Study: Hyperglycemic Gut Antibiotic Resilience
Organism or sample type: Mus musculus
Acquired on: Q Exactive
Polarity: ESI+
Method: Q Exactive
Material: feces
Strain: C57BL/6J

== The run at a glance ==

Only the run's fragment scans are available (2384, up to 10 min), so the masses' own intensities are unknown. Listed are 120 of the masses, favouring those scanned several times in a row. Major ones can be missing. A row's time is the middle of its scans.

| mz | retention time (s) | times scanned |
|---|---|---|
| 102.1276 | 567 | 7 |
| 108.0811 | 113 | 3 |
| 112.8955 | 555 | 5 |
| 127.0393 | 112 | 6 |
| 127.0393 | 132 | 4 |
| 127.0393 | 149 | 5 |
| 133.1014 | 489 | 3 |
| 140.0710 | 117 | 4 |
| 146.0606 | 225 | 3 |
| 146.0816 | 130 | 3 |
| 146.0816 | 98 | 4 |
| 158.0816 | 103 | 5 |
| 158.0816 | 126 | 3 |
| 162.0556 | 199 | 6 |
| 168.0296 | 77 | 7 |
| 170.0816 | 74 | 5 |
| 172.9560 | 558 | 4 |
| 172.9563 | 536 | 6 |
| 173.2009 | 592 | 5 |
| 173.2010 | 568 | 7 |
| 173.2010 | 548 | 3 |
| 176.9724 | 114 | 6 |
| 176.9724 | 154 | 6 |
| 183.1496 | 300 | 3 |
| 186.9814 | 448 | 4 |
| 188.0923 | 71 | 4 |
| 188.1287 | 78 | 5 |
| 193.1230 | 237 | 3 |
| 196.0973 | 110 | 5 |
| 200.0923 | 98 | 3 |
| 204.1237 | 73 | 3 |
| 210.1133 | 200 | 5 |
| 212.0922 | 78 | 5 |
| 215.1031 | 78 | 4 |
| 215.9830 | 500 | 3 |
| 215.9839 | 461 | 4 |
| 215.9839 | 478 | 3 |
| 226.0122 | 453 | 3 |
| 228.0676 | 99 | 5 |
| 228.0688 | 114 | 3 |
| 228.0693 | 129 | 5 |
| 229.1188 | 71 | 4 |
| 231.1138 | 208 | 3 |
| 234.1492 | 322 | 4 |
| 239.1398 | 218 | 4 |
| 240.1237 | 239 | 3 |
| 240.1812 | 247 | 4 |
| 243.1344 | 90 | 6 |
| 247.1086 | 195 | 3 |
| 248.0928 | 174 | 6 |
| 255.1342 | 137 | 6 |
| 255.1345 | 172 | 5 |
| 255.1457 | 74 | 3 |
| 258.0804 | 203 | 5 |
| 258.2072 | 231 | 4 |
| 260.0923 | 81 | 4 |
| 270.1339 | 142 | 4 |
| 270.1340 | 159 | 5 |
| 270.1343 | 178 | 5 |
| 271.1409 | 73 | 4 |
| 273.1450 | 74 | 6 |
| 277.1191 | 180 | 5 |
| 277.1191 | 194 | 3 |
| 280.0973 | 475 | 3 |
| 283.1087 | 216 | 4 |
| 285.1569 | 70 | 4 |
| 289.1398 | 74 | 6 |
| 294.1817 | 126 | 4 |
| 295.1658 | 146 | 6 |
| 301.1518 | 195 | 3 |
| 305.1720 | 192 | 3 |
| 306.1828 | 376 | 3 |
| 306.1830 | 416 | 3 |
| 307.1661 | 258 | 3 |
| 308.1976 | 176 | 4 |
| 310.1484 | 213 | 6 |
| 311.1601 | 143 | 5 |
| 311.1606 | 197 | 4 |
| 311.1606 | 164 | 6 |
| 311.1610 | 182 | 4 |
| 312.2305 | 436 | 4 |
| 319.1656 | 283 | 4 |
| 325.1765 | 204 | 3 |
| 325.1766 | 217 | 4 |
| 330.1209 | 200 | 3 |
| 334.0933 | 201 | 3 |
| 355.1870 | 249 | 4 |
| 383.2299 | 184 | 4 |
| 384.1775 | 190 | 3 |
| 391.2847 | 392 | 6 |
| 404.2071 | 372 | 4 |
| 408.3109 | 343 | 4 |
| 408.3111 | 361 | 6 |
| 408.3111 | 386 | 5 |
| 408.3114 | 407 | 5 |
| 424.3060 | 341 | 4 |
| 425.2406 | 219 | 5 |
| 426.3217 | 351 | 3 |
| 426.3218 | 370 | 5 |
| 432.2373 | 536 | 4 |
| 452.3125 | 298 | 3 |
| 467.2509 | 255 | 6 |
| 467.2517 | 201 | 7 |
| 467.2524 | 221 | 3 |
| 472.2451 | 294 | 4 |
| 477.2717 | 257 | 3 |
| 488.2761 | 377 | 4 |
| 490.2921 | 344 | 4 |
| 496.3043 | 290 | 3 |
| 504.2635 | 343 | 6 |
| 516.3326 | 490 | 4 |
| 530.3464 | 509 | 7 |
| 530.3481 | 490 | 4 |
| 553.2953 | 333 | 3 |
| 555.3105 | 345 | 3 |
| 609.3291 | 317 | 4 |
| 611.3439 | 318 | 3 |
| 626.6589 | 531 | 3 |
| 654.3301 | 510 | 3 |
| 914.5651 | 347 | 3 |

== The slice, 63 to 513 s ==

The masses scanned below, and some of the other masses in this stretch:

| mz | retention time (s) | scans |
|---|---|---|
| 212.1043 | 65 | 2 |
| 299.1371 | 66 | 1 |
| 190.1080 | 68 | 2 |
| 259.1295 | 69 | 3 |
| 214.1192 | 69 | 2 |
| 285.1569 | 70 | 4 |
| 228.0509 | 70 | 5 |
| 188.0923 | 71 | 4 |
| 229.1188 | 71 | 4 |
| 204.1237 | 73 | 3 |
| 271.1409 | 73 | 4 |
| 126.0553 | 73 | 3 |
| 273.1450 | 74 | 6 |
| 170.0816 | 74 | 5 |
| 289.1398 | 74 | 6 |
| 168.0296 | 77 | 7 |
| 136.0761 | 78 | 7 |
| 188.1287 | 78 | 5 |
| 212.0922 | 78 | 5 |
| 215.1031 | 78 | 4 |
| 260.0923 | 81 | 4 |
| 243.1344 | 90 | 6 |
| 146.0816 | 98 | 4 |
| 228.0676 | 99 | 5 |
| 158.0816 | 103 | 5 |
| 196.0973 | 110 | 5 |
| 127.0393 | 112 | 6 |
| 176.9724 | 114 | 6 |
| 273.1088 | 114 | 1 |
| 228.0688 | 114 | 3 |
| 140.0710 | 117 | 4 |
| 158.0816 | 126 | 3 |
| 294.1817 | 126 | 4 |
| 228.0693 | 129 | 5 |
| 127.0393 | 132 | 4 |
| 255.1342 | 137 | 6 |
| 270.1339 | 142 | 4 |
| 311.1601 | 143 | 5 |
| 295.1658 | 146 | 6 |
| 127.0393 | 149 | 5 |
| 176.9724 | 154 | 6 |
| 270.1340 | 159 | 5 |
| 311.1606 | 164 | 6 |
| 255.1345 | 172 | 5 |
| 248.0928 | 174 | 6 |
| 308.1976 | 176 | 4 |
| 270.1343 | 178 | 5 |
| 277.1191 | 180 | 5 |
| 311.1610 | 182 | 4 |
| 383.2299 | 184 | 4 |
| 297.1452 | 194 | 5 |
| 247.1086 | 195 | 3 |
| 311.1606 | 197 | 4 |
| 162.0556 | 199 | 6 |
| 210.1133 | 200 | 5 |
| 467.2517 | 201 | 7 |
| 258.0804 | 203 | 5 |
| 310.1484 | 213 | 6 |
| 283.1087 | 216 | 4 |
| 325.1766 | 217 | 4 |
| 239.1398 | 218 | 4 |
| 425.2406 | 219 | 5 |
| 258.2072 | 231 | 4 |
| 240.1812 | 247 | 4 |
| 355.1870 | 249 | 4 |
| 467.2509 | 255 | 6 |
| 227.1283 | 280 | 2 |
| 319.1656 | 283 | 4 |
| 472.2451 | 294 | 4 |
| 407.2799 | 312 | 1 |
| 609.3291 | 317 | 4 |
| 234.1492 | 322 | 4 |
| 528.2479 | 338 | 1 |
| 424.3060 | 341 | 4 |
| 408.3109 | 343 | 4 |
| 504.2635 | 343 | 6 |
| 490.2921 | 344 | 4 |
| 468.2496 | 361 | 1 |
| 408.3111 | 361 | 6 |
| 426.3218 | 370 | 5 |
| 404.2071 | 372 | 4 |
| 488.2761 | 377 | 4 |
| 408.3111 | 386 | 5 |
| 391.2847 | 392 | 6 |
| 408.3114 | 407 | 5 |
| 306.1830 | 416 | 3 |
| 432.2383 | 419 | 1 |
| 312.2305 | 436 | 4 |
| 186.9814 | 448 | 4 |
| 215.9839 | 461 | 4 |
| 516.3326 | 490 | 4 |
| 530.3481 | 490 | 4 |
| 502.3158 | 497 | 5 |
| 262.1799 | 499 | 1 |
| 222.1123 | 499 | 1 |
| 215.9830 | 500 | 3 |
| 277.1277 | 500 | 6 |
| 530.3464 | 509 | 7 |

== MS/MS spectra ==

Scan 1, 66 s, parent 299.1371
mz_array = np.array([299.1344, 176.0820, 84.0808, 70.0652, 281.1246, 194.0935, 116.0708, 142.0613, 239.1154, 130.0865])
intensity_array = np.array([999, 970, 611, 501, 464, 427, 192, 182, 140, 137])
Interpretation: Ion formula probably C12H19N4O5+.
Annotated peaks: 70.0652 C4H8N+; 84.0808 C5H10N+; 116.0708 C5H10NO2+; 130.0865 C6H12NO2+; 142.0613 C5H8N3O2+; 176.0820 C9H10N3O+; 194.0935 C9H12N3O2+; 281.1246 C12H17N4O4+ (H2O lost); 299.1344 C12H19N4O5+ precursor

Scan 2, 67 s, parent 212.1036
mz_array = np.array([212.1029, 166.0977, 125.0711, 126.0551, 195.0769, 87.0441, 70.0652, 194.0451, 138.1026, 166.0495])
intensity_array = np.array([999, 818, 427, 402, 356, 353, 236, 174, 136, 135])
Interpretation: Composition C9H14N3O3+; not identified further.
Annotated peaks: 70.0652 C4H8N+; 87.0441 C4H7O2+; 125.0711 C6H9N2O+ (C3H5NO2 lost); 126.0551 C6H8NO2+ (C3H6N2O lost); 138.1026 C7H12N3+ (C2H2O3 lost); 166.0495 C8H8NO3+ (CH6N2 lost); 166.0977 C8H12N3O+ (CH2O2 lost); 195.0769 C9H11N2O3+ (NH3 lost); 212.1029 C9H14N3O3+ precursor

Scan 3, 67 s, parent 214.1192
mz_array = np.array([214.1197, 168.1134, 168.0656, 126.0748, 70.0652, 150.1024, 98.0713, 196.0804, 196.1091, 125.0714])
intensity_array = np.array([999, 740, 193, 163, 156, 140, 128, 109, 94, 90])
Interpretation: Likely formula C9H15N3O3 ([M+H]+, ion C9H16N3O3+).
Annotated peaks: 70.0652 C4H8N+; 98.0713 C4H8N3+; 125.0714 C6H9N2O+ (C3H7NO2 lost); 150.1024 C8H12N3+ (CH2O2 + H2O lost); 168.0656 C8H10NO3+ (CH6N2 lost); 168.1134 C8H14N3O+ (CH2O2 lost); 196.1091 C9H14N3O2+ (H2O lost); 214.1197 C9H16N3O3+ precursor

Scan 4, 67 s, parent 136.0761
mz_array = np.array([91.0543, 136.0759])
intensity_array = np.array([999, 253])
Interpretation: Composition C8H10NO+; not identified further. Class: Benzene and substituted derivatives. Possibly formed in the source.
Annotated peaks: 91.0543 C7H7+ (CH3NO lost); 136.0759 C8H10NO+ precursor

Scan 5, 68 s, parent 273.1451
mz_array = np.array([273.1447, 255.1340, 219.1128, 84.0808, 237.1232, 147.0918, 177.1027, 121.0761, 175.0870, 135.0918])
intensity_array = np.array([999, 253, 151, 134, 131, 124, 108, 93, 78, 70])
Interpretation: Likely formula C12H20N2O5 ([M+H]+, ion C12H21N2O5+). Class: Diazines.
Candidates for C12H20N2O5 [M+H]+, with the chance of each: 4-[5-(3,4-dihydroxybutyl)pyrazin-2-yl]butane-1,2,3-triol, OCC(O)CCc1cnc(CC(O)C(O)CO)cn1 0.26; none of these 0.74
Annotated peaks: 84.0808 C5H10N+; 121.0761 C7H9N2+; 135.0918 C8H11N2+; 147.0918 C9H11N2+; 175.0870 C10H11N2O+; 177.1027 C10H13N2O+; 219.1128 C12H15N2O2+ (3 H2O lost); 237.1232 C12H17N2O3+ (2 H2O lost); 255.1340 C12H19N2O4+ (H2O lost); 273.1447 C12H21N2O5+ precursor

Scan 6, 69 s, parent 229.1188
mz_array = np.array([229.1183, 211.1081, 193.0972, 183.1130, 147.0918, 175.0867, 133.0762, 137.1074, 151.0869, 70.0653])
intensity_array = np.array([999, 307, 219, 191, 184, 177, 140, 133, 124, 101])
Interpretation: Likely formula C10H16N2O4 ([M+H]+, ion C10H17N2O4+).
Candidates for C10H16N2O4 [M+H]+, with the chance of each: 1-(5,6-dimethylpyrazin-2-yl)butane-1,2,3,4-tetrol, Cc1ncc(C(O)C(O)C(O)CO)nc1C 0.07; OCC(O)Cc1cnc(CC(O)CO)cn1 (in silico) 0.03; none of these 0.90
Annotated peaks: 70.0653 C4H8N+; 133.0762 C8H9N2+; 137.1074 C8H13N2+ (C2H4O4 lost); 147.0918 C9H11N2+; 151.0869 C8H11N2O+ (C2H6O3 lost); 175.0867 C10H11N2O+ (3 H2O lost); 183.1130 C9H15N2O2+ (CH2O2 lost); 193.0972 C10H13N2O2+ (2 H2O lost); 211.1081 C10H15N2O3+ (H2O lost); 229.1183 C10H17N2O4+ precursor

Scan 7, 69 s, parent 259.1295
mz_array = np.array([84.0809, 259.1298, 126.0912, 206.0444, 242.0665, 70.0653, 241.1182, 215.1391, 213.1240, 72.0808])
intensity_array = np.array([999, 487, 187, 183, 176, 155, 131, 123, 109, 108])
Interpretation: Likely formula C11H18N2O5 ([M+H]+, ion C11H19N2O5+).
Annotated peaks: 70.0653 C4H8N+; 72.0808 C4H10N+; 84.0809 C5H10N+; 126.0912 C7H12NO+; 213.1240 C10H17N2O3+ (CH2O2 lost); 215.1391 C10H19N2O3+ (CO2 lost); 241.1182 C11H17N2O4+ (H2O lost); 259.1298 C11H19N2O5+ precursor

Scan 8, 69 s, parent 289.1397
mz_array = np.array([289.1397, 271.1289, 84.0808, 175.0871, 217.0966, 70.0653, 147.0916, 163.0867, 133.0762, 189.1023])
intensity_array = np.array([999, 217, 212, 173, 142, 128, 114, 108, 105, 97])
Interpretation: Likely formula C12H20N2O6 ([M+H]+, ion C12H21N2O6+).
Annotated peaks: 70.0653 C4H8N+; 84.0808 C5H10N+; 133.0762 C8H9N2+; 147.0916 C9H11N2+; 163.0867 C9H11N2O+; 175.0871 C10H11N2O+; 189.1023 C11H13N2O+; 217.0966 C12H13N2O2+; 271.1289 C12H19N2O5+ (H2O lost); 289.1397 C12H21N2O6+ precursor

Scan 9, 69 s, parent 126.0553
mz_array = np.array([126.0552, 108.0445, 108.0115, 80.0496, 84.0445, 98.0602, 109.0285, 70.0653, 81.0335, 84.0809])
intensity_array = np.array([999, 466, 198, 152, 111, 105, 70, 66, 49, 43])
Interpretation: Likely formula C6H7NO2 ([M+H]+, ion C6H8NO2+).
Candidates for C6H7NO2 [M+H]+, with the chance of each: 4-Aminocatechol, Nc1ccc(O)c(O)c1 0.07; 3-aminobenzene-1,2-diol, Nc1cccc(O)c1O 0.03; 4-aminobenzene-1,3-diol, Nc1ccc(O)cc1O 0.03; none of these 0.87
Annotated peaks: 70.0653 C4H8N+ (C2O2 lost); 80.0496 C5H6N+ (CH2O2 lost); 81.0335 C5H5O+ (CH3NO lost); 84.0445 C4H6NO+ (C2H2O lost); 98.0602 C5H8NO+ (CO lost); 108.0445 C6H6NO+ (H2O lost); 109.0285 C6H5O2+ (NH3 lost); 126.0552 C6H8NO2+ precursor

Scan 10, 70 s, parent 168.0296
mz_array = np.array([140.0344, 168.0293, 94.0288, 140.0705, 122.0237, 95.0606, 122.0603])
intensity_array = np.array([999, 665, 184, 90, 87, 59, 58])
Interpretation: Likely formula C7H5NO4 ([M+H]+, ion C7H6NO4+).
Candidates for C7H5NO4 [M+H]+, with the chance of each: 2,6-Pyridinedicarboxylic acid, O=C(O)c1cccc(C(=O)O)n1 0.14; Lutidinic acid, O=C(O)c1ccnc(C(=O)O)c1 0.09; Dinicotinic acid, O=C(O)c1cncc(C(=O)O)c1 0.04; 6-formyl-4-oxo-1H-pyridine-2-carboxylic acid, O=Cc1cc(=O)cc(C(=O)O)[nH]1 0.04; none of these 0.69
Annotated peaks: 94.0288 C5H4NO+ (C2H2O3 lost); 122.0237 C6H4NO2+ (CH2O2 lost); 140.0344 C6H6NO3+ (CO lost); 168.0293 C7H6NO4+ precursor

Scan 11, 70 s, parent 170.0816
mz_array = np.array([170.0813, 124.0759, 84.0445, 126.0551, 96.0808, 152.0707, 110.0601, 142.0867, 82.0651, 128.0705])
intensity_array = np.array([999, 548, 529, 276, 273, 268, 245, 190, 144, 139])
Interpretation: Composition C8H12NO3+; not identified further.
Annotated peaks: 82.0651 C5H8N+ (C3H4O3 lost); 84.0445 C4H6NO+ (C4H6O2 lost); 96.0808 C6H10N+ (C2H2O3 lost); 110.0601 C6H8NO+ (C2H4O2 lost); 124.0759 C7H10NO+ (CH2O2 lost); 126.0551 C6H8NO2+ (C2H4O lost); 128.0705 C6H10NO2+ (C2H2O lost); 142.0867 C7H12NO2+ (CO lost); 152.0707 C8H10NO2+ (H2O lost); 170.0813 C8H12NO3+ precursor

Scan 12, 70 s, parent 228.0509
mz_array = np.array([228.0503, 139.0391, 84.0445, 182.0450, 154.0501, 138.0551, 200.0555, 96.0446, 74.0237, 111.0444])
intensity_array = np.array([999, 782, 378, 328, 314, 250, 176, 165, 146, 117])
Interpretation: Ion formula probably C9H10NO6+.
Annotated peaks: 74.0237 C2H4NO2+; 84.0445 C4H6NO+; 96.0446 C5H6NO+; 111.0444 C6H7O2+; 138.0551 C7H8NO2+ (C2H2O4 lost); 139.0391 C7H7O3+ (C2H3NO3 lost); 154.0501 C7H8NO3+ (C2H2O3 lost); 182.0450 C8H8NO4+ (CH2O2 lost); 200.0555 C8H10NO5+ (CO lost); 228.0503 C9H10NO6+ precursor

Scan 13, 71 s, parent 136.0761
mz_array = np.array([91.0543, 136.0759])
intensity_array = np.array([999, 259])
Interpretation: Composition C8H10NO+; not identified further. Possibly formed in the source.
Annotated peaks: 91.0543 C7H7+ (CH3NO lost); 136.0759 C8H10NO+ precursor

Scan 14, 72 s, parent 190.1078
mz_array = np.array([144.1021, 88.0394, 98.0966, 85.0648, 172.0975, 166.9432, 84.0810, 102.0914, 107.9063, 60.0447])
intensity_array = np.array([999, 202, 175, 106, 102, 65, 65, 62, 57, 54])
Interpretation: Composition C8H16NO4+; not identified further.
Annotated peaks: 60.0447 C2H6NO+; 84.0810 C5H10N+; 85.0648 C5H9O+; 88.0394 C3H6NO2+; 98.0966 C6H12N+ (C2H4O4 lost); 102.0914 C5H12NO+ (C3H4O3 lost); 144.1021 C7H14NO2+ (CH2O2 lost); 172.0975 C8H14NO3+ (H2O lost)

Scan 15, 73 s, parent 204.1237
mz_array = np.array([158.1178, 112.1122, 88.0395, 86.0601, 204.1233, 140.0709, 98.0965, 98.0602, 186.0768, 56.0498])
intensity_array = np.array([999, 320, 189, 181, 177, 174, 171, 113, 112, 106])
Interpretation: Composition C9H18NO4+; not identified further.
Annotated peaks: 56.0498 C3H6N+; 86.0601 C4H8NO+; 88.0395 C3H6NO2+; 98.0602 C5H8NO+; 98.0965 C6H12N+; 112.1122 C7H14N+ (C2H4O4 lost); 140.0709 C7H10NO2+; 158.1178 C8H16NO2+ (CH2O2 lost); 204.1233 C9H18NO4+ precursor

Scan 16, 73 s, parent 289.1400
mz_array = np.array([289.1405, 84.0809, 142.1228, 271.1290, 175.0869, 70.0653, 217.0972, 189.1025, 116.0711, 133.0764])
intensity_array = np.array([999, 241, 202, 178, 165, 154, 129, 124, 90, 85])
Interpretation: Likely formula C12H20N2O6 ([M+H]+, ion C12H21N2O6+). Class: Diazines.
Annotated peaks: 70.0653 C4H8N+; 84.0809 C5H10N+; 116.0711 C5H10NO2+; 133.0764 C8H9N2+; 142.1228 C8H16NO+; 175.0869 C10H11N2O+; 189.1025 C11H13N2O+; 217.0972 C12H13N2O2+; 271.1290 C12H19N2O5+ (H2O lost); 289.1405 C12H21N2O6+ precursor

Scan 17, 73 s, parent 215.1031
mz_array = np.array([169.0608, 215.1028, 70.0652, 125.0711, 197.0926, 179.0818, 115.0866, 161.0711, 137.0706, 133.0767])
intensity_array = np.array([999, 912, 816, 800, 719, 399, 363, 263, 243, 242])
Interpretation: Composition C9H15N2O4+; not identified further.
Candidates, with the chance of each: 4-oxo-4-[(2-oxopiperidin-3-yl)amino]butanoic acid, O=C(O)CCC(=O)NC1CCCNC1=O as [M+H]+ 0.20; N2-Succinyl-ornithine, NCCCC(NC(=O)CCC(=O)O)C(=O)O as [M+H-H2O]+ 0.04; 5-amino-2-[[(E)-4-oxobut-2-enoyl]amino]pentanoic acid, NCCCC(NC(=O)C=CC=O)C(=O)O as [M+H]+ 0.03; none of these 0.73
Annotated peaks: 70.0652 C4H8N+; 115.0866 C5H11N2O+; 125.0711 C6H9N2O+ (C3H6O3 lost); 133.0767 C8H9N2+; 137.0706 C7H9N2O+ (C2H6O3 lost); 161.0711 C9H9N2O+ (3 H2O lost); 169.0608 C7H9N2O3+ (C2H6O lost); 179.0818 C9H11N2O2+ (2 H2O lost); 197.0926 C9H13N2O3+ (H2O lost); 215.1028 C9H15N2O4+ precursor

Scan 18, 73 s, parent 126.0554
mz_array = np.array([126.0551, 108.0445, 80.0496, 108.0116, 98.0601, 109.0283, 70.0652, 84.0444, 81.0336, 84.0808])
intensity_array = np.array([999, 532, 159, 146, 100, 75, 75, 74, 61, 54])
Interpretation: Composition C6H8NO2+; not identified further.
Annotated peaks: 70.0652 C4H8N+ (C2O2 lost); 80.0496 C5H6N+ (CH2O2 lost); 81.0336 C5H5O+ (CH3NO lost); 84.0444 C4H6NO+ (C2H2O lost); 98.0601 C5H8NO+ (CO lost); 108.0445 C6H6NO+ (H2O lost); 109.0283 C6H5O2+ (NH3 lost); 126.0551 C6H8NO2+ precursor

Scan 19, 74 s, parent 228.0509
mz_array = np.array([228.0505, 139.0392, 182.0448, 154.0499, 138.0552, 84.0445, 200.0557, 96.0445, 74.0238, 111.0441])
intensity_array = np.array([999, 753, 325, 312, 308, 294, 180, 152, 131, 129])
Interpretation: Composition C9H10NO6+; not identified further.
Annotated peaks: 74.0238 C2H4NO2+; 84.0445 C4H6NO+; 96.0445 C5H6NO+; 111.0441 C6H7O2+; 138.0552 C7H8NO2+ (C2H2O4 lost); 139.0392 C7H7O3+ (C2H3NO3 lost); 154.0499 C7H8NO3+ (C2H2O3 lost); 182.0448 C8H8NO4+ (CH2O2 lost); 200.0557 C8H10NO5+ (CO lost); 228.0505 C9H10NO6+ precursor

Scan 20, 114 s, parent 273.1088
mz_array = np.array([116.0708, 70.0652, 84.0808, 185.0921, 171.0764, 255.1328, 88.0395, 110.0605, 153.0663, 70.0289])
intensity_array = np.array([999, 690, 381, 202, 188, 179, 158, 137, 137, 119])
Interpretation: Ion formula probably C11H17N2O6+.
Annotated peaks: 70.0289 C3H4NO+; 70.0652 C4H8N+; 84.0808 C5H10N+; 88.0395 C3H6NO2+; 110.0605 C6H8NO+; 116.0708 C5H10NO2+; 153.0663 C7H9N2O2+; 171.0764 C7H11N2O3+; 185.0921 C8H13N2O3+ (C3H4O3 lost)

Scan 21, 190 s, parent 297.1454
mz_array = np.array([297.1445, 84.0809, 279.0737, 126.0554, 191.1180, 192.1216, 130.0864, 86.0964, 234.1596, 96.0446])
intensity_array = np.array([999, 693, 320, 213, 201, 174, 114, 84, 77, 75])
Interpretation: Likely formula C14H20N2O5 ([M+H]+, ion C14H21N2O5+).
Annotated peaks: 84.0809 C5H10N+; 86.0964 C5H12N+; 96.0446 C5H6NO+; 126.0554 C6H8NO2+; 130.0864 C6H12NO2+; 191.1180 C11H15N2O+; 297.1445 C14H21N2O5+ precursor

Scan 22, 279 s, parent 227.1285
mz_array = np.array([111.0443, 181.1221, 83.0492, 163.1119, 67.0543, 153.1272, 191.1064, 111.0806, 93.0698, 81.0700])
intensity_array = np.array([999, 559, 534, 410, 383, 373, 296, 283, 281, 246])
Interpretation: Likely formula C12H18O4 ([M+H]+, ion C12H19O4+).
Annotated peaks: 67.0543 C5H7+; 81.0700 C6H9+; 83.0492 C5H7O+; 93.0698 C7H9+; 111.0443 C6H7O2+; 111.0806 C7H11O+; 153.1272 C10H17O+ (C2H2O3 lost); 163.1119 C11H15O+ (CH2O2 + H2O lost); 181.1221 C11H17O2+ (CH2O2 lost); 191.1064 C12H15O2+ (2 H2O lost)

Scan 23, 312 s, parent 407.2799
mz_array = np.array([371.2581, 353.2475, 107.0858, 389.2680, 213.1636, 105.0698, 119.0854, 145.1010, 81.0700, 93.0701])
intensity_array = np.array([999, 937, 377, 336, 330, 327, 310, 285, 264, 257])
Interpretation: Likely formula C24H38O5 ([M+H]+, ion C24H39O5+).
Candidates for C24H38O5 [M+H]+, with the chance of each: CC(CCC(=O)O)C1CCC2C3C(=O)C(O)C4CC(O)CCC4(C)C3CCC12C 0.05; 3alpha,12beta-Dihydroxy-11-oxo-5beta-cholan-24-oic Acid, CC(CCC(=O)O)C1CCC2C3CCC4CC(O)CCC4(C)C3C(=O)C(O)C12C 0.04; CC(CCC(=O)O)C1CCC2C3C(=O)CC4CC(O)CCC4(C)C3C(O)CC12C 0.03; CC12CCC(O)CC1C(=O)CC1C2CCC2(C)C(C(CO)CCC(=O)O)CCC12 (in silico) 0.03; none of these 0.85
Annotated peaks: 81.0700 C6H9+; 93.0701 C7H9+; 105.0698 C8H9+; 107.0858 C8H11+; 119.0854 C9H11+; 145.1010 C11H13+; 213.1636 C16H21+; 353.2475 C24H33O2+ (3 H2O lost); 371.2581 C24H35O3+ (2 H2O lost); 389.2680 C24H37O4+ (H2O lost)

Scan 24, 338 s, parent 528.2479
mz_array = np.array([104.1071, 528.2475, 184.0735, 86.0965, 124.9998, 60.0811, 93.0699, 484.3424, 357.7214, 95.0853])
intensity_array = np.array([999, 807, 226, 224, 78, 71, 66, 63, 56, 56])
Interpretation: Likely formula C26H39N3O6 ([M+K]+, ion C26H39KN3O6+). This ion alone may not settle the call.
Annotated peaks: 60.0811 C3H10N+; 86.0965 C5H12N+; 93.0699 C7H9+; 95.0853 C7H11+; 104.1071 C5H14NO+; 124.9998 C4H6KO2+; 528.2475 C26H39KN3O6+ precursor

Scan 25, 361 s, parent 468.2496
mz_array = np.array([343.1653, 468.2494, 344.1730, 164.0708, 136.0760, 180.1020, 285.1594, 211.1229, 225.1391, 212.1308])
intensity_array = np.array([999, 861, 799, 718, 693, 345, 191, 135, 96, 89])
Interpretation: Tentative formulas, best first: C26H34N3O5+, score 0.53. Top candidate: [M+H]+ of C26H33N3O5. Under C26H34N3O5+: fragment formulas: 343.1653 C19H23N2O4+, 285.1594 C17H21N2O2+, 225.1391 C15H17N2+, 211.1229 C14H15N2+, 180.1020 C10H14NO2+, 164.0708 C9H10NO2+, 136.0760 C8H10NO+.

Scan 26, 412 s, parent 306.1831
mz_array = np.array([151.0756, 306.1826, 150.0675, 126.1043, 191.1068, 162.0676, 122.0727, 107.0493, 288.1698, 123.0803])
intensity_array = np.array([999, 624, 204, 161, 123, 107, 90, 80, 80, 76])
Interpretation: Tentative formulas, best first: C16H24N3O3+, score 0.47. Fragments with one fitting formula: 107.0493 C7H7O+.

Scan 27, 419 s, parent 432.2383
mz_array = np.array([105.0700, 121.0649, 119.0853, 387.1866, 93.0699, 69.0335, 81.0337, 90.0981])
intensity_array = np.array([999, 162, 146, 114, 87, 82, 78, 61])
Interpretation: Ion formula probably C24H34NO6+.
Annotated peaks: 69.0335 C4H5O+; 81.0337 C5H5O+; 93.0699 C7H9+; 105.0700 C8H9+; 119.0853 C9H11+; 121.0649 C8H9O+

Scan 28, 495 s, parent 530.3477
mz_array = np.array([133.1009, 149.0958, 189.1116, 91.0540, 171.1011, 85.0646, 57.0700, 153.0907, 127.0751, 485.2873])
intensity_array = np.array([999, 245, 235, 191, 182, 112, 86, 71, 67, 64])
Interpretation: Likely formula C31H44O6 ([M+NH4]+, ion C31H48NO6+). Class: Benzene and substituted derivatives.
Annotated peaks: 57.0700 C4H9+; 85.0646 C5H9O+; 91.0540 C7H7+; 127.0751 C7H11O2+; 133.1009 C10H13+; 149.0958 C10H13O+; 153.0907 C9H13O2+; 171.1011 C9H15O3+; 189.1116 C9H17O4+

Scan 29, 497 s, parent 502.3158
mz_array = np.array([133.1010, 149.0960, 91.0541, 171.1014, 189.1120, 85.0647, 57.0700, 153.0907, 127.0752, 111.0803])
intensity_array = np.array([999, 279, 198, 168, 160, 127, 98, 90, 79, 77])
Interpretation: Level 3: C29H40O6 | [M+NH4]+ | CCCc1ccc(C2OC(C(O)CO)C3OC(c4ccc(CCC)cc4)OC(CCC)C3O2)cc1 or isomer.
Annotated peaks: 85.0647 C5H9O+; 91.0541 C7H7+; 133.1010 C10H13+; 149.0960 C10H13O+; 153.0907 C9H13O2+; 171.1014 C9H15O3+; 189.1120 C9H17O4+

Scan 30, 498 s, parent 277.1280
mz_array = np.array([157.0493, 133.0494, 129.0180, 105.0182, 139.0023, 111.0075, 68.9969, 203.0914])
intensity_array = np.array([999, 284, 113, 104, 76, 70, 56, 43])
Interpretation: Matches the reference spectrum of Triethyl citrate. Formula C12H20O7, ion [M+H]+, structure CCOC(=O)CC(O)(CC(=O)OCC)C(=O)OCC.
Annotated peaks: 68.9969 C3HO2+; 105.0182 C3H5O4+; 111.0075 C5H3O3+; 129.0180 C5H5O4+; 133.0494 C5H9O4+; 157.0493 C7H9O4+; 203.0914 C9H15O5+ (C3H6O2 lost)

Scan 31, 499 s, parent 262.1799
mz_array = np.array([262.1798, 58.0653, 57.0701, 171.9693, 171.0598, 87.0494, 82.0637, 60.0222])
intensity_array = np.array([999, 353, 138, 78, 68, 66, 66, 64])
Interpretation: Composition C16H24NO2+; not identified further. This scan alone may not settle the call.
Candidates for C16H25NO3 [M+H-H2O]+, with the chance of each: Axomadol, COc1cccc(C2(O)CC(O)CCC2CN(C)C)c1 0.24; none of these 0.76
Annotated peaks: 57.0701 C4H9+; 58.0653 C3H8N+; 262.1798 C16H24NO2+ precursor

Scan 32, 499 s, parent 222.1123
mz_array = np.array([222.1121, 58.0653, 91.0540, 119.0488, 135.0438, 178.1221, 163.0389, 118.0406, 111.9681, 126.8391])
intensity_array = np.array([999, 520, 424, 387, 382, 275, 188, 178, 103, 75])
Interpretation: Composition C12H16NO3+; not identified further.
Annotated peaks: 58.0653 C3H8N+; 91.0540 C7H7+; 118.0406 C8H6O+•; 119.0488 C8H7O+; 135.0438 C8H7O2+ (C4H9NO lost); 163.0389 C9H7O3+ (C3H9N lost); 178.1221 C11H16NO+ (CO2 lost); 222.1121 C12H16NO3+ precursor

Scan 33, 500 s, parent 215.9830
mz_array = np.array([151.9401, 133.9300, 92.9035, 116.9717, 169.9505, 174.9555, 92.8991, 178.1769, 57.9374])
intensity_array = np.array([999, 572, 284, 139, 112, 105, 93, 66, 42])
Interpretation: Reads as inorganic or metal-containing ion.

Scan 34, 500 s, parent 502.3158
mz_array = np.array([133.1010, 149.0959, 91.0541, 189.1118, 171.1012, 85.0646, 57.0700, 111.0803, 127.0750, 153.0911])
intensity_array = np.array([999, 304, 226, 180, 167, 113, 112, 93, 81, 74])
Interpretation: Level 3: C29H40O6 | [M+NH4]+ | CCCc1ccc(C2OC(C(O)CO)C3OC(c4ccc(CCC)cc4)OC(CCC)C3O2)cc1 or isomer.
Annotated peaks: 85.0646 C5H9O+; 91.0541 C7H7+; 133.1010 C10H13+; 149.0959 C10H13O+; 153.0911 C9H13O2+; 171.1012 C9H15O3+; 189.1118 C9H17O4+

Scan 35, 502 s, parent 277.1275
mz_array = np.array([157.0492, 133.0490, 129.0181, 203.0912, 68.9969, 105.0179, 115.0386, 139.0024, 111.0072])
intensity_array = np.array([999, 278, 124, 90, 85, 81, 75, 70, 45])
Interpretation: [M+H]+ of Triethyl citrate (C12H20O7); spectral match. CCOC(=O)CC(O)(CC(=O)OCC)C(=O)OCC Isomers are not excluded.
Annotated peaks: 68.9969 C3HO2+; 105.0179 C3H5O4+; 111.0072 C5H3O3+; 115.0386 C5H7O3+; 129.0181 C5H5O4+; 133.0490 C5H9O4+; 157.0492 C7H9O4+; 203.0912 C9H15O5+ (C3H6O2 lost)

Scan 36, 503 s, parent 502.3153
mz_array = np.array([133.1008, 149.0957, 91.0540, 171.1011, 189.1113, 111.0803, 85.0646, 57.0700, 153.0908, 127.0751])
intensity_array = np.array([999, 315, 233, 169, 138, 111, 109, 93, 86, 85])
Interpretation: C29H40O6, [M+NH4]+: CCCc1ccc(C2OC(C(O)CO)C3OC(c4ccc(CCC)cc4)OC(CCC)C3O2)cc1 or an isomer (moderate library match).
Annotated peaks: 85.0646 C5H9O+; 91.0540 C7H7+; 133.1008 C10H13+; 149.0957 C10H13O+; 153.0908 C9H13O2+; 171.1011 C9H15O3+

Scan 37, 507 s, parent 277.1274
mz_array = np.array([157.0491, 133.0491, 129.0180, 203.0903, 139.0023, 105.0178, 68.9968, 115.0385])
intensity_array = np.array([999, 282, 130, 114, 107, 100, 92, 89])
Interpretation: Putatively Triethyl citrate (C12H20O7, [M+H]+): CCOC(=O)CC(O)(CC(=O)OCC)C(=O)OCC Isomers are not excluded.
Annotated peaks: 68.9968 C3HO2+; 105.0178 C3H5O4+; 115.0385 C5H7O3+; 129.0180 C5H5O4+; 133.0491 C5H9O4+; 157.0491 C7H9O4+

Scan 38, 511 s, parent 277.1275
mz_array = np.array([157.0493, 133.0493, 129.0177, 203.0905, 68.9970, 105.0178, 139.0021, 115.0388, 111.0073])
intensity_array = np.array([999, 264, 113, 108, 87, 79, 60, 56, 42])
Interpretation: Level 2: Triethyl citrate | C12H20O7 | [M+H]+ | CCOC(=O)CC(O)(CC(=O)OCC)C(=O)OCC.
Annotated peaks: 68.9970 C3HO2+; 105.0178 C3H5O4+; 111.0073 C5H3O3+; 115.0388 C5H7O3+; 129.0177 C5H5O4+; 133.0493 C5H9O4+; 157.0493 C7H9O4+

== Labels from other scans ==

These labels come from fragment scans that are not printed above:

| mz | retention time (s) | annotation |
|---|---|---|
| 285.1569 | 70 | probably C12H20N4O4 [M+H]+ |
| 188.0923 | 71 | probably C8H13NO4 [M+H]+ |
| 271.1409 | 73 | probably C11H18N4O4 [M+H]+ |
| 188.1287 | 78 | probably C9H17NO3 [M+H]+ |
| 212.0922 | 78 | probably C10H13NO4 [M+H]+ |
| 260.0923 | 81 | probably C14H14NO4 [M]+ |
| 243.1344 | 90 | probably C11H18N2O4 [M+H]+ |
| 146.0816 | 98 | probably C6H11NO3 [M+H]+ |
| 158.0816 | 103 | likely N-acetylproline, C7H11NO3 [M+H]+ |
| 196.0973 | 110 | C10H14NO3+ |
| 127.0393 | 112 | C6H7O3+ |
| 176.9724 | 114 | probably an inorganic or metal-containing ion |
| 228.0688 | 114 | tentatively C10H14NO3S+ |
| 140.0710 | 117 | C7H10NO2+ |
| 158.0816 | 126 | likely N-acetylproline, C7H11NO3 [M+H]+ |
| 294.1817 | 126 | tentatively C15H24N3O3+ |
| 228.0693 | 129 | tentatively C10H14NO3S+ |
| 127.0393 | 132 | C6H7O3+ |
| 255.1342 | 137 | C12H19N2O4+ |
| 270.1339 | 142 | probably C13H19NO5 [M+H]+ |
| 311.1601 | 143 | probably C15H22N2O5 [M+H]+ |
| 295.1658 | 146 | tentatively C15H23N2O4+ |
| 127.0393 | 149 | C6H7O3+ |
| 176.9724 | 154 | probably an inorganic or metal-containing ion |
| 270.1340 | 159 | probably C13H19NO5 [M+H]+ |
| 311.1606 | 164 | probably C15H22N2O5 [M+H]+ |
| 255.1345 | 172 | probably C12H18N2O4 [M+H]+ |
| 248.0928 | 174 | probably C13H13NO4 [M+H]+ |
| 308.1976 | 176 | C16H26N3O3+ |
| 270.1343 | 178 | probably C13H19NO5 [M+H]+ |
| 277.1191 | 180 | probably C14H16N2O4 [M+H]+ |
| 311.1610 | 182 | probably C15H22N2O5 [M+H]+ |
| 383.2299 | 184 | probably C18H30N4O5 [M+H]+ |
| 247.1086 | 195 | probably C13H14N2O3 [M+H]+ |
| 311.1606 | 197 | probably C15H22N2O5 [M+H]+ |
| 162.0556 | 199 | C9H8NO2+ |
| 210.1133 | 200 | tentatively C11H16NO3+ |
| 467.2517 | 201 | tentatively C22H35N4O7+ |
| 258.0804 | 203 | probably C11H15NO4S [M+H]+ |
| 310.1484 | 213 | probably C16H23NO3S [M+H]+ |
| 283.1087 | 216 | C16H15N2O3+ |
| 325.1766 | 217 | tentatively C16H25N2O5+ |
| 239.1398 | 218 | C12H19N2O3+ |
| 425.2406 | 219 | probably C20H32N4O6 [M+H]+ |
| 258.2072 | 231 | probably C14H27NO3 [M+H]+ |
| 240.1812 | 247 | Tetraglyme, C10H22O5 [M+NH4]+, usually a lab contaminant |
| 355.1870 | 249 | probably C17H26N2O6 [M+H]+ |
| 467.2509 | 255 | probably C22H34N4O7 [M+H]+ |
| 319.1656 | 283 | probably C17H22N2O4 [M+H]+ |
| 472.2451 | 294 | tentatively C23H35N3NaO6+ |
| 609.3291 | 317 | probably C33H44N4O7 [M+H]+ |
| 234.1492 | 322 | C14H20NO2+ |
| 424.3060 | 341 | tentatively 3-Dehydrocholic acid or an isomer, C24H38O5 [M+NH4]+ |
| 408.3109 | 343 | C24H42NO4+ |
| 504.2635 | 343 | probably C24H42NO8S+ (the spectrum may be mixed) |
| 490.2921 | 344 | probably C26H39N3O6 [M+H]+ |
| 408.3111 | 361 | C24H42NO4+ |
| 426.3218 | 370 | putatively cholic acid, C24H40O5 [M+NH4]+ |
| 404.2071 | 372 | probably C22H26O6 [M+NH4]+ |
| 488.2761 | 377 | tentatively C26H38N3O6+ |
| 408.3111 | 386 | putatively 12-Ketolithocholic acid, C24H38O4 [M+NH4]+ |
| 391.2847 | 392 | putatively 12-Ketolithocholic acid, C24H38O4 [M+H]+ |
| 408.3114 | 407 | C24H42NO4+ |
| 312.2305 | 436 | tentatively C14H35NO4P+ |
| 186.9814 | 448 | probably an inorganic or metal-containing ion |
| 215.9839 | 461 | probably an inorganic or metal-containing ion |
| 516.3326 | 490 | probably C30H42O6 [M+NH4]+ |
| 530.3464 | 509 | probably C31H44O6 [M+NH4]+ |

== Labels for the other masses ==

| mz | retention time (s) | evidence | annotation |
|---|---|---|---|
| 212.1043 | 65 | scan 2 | C9H14N3O3+ |
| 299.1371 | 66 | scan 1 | tentatively C12H19N4O5+ |
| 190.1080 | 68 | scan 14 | C8H16NO4+ |
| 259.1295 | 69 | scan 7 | probably C11H18N2O5 [M+H]+ |
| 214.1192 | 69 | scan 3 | probably C9H15N3O3 [M+H]+ |
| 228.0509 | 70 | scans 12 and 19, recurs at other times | tentatively C9H10NO6+ (perhaps background, or a peak's tail) |
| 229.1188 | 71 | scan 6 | probably C10H16N2O4 [M+H]+ |
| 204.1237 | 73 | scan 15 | C9H18NO4+ |
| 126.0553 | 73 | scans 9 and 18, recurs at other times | probably C6H7NO2 [M+H]+ (perhaps background, or a peak's tail) |
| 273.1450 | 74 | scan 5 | probably C12H20N2O5 [M+H]+ |
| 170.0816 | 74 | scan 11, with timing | probably [M+H-H2O]+ of the molecule that gives 188.0923 (C8H13NO4) |
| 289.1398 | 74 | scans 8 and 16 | probably C12H20N2O6 [M+H]+ |
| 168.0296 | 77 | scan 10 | probably C7H5NO4 [M+H]+ |
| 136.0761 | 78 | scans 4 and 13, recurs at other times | C8H10NO+ (perhaps background, or a peak's tail) |
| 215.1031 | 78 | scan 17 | C9H15N2O4+ |
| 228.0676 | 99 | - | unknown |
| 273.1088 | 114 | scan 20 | tentatively C11H17N2O6+ |
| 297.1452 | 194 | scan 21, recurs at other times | probably C14H20N2O5 [M+H]+ (perhaps background, or a peak's tail) |
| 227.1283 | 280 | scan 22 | probably C12H18O4 [M+H]+ |
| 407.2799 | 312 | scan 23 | probably C24H38O5 [M+H]+ |
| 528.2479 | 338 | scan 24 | probably C26H39N3O6 [M+K]+ |
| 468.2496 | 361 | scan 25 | unknown |
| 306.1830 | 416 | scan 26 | unknown |
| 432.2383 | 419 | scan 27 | tentatively C24H34NO6+ |
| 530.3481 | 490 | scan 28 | probably C31H44O6 [M+NH4]+ |
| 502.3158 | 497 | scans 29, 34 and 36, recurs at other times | tentatively CCCc1ccc(C2OC(C(O)CO)C3OC(c4ccc(CCC)cc4)OC(CCC)C3O2)cc1 or an isomer, C29H40O6 [M+NH4]+ (perhaps background, or a peak's tail) |
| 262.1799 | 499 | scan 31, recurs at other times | probably C16H24NO2+ (perhaps background, or a peak's tail) |
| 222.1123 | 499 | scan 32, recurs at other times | C12H16NO3+ (perhaps background, or a peak's tail) |
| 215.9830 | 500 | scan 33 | probably an inorganic or metal-containing ion |
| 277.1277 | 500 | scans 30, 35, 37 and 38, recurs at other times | putatively Triethyl citrate, C12H20O7 [M+H]+, usually a lab contaminant (perhaps background, or a peak's tail) |

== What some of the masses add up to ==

- At 71 s, 2 masses probably come from one molecule, C8H13NO4: 188.0923 [M+H]+ and 170.0816 [M+H-H2O]+.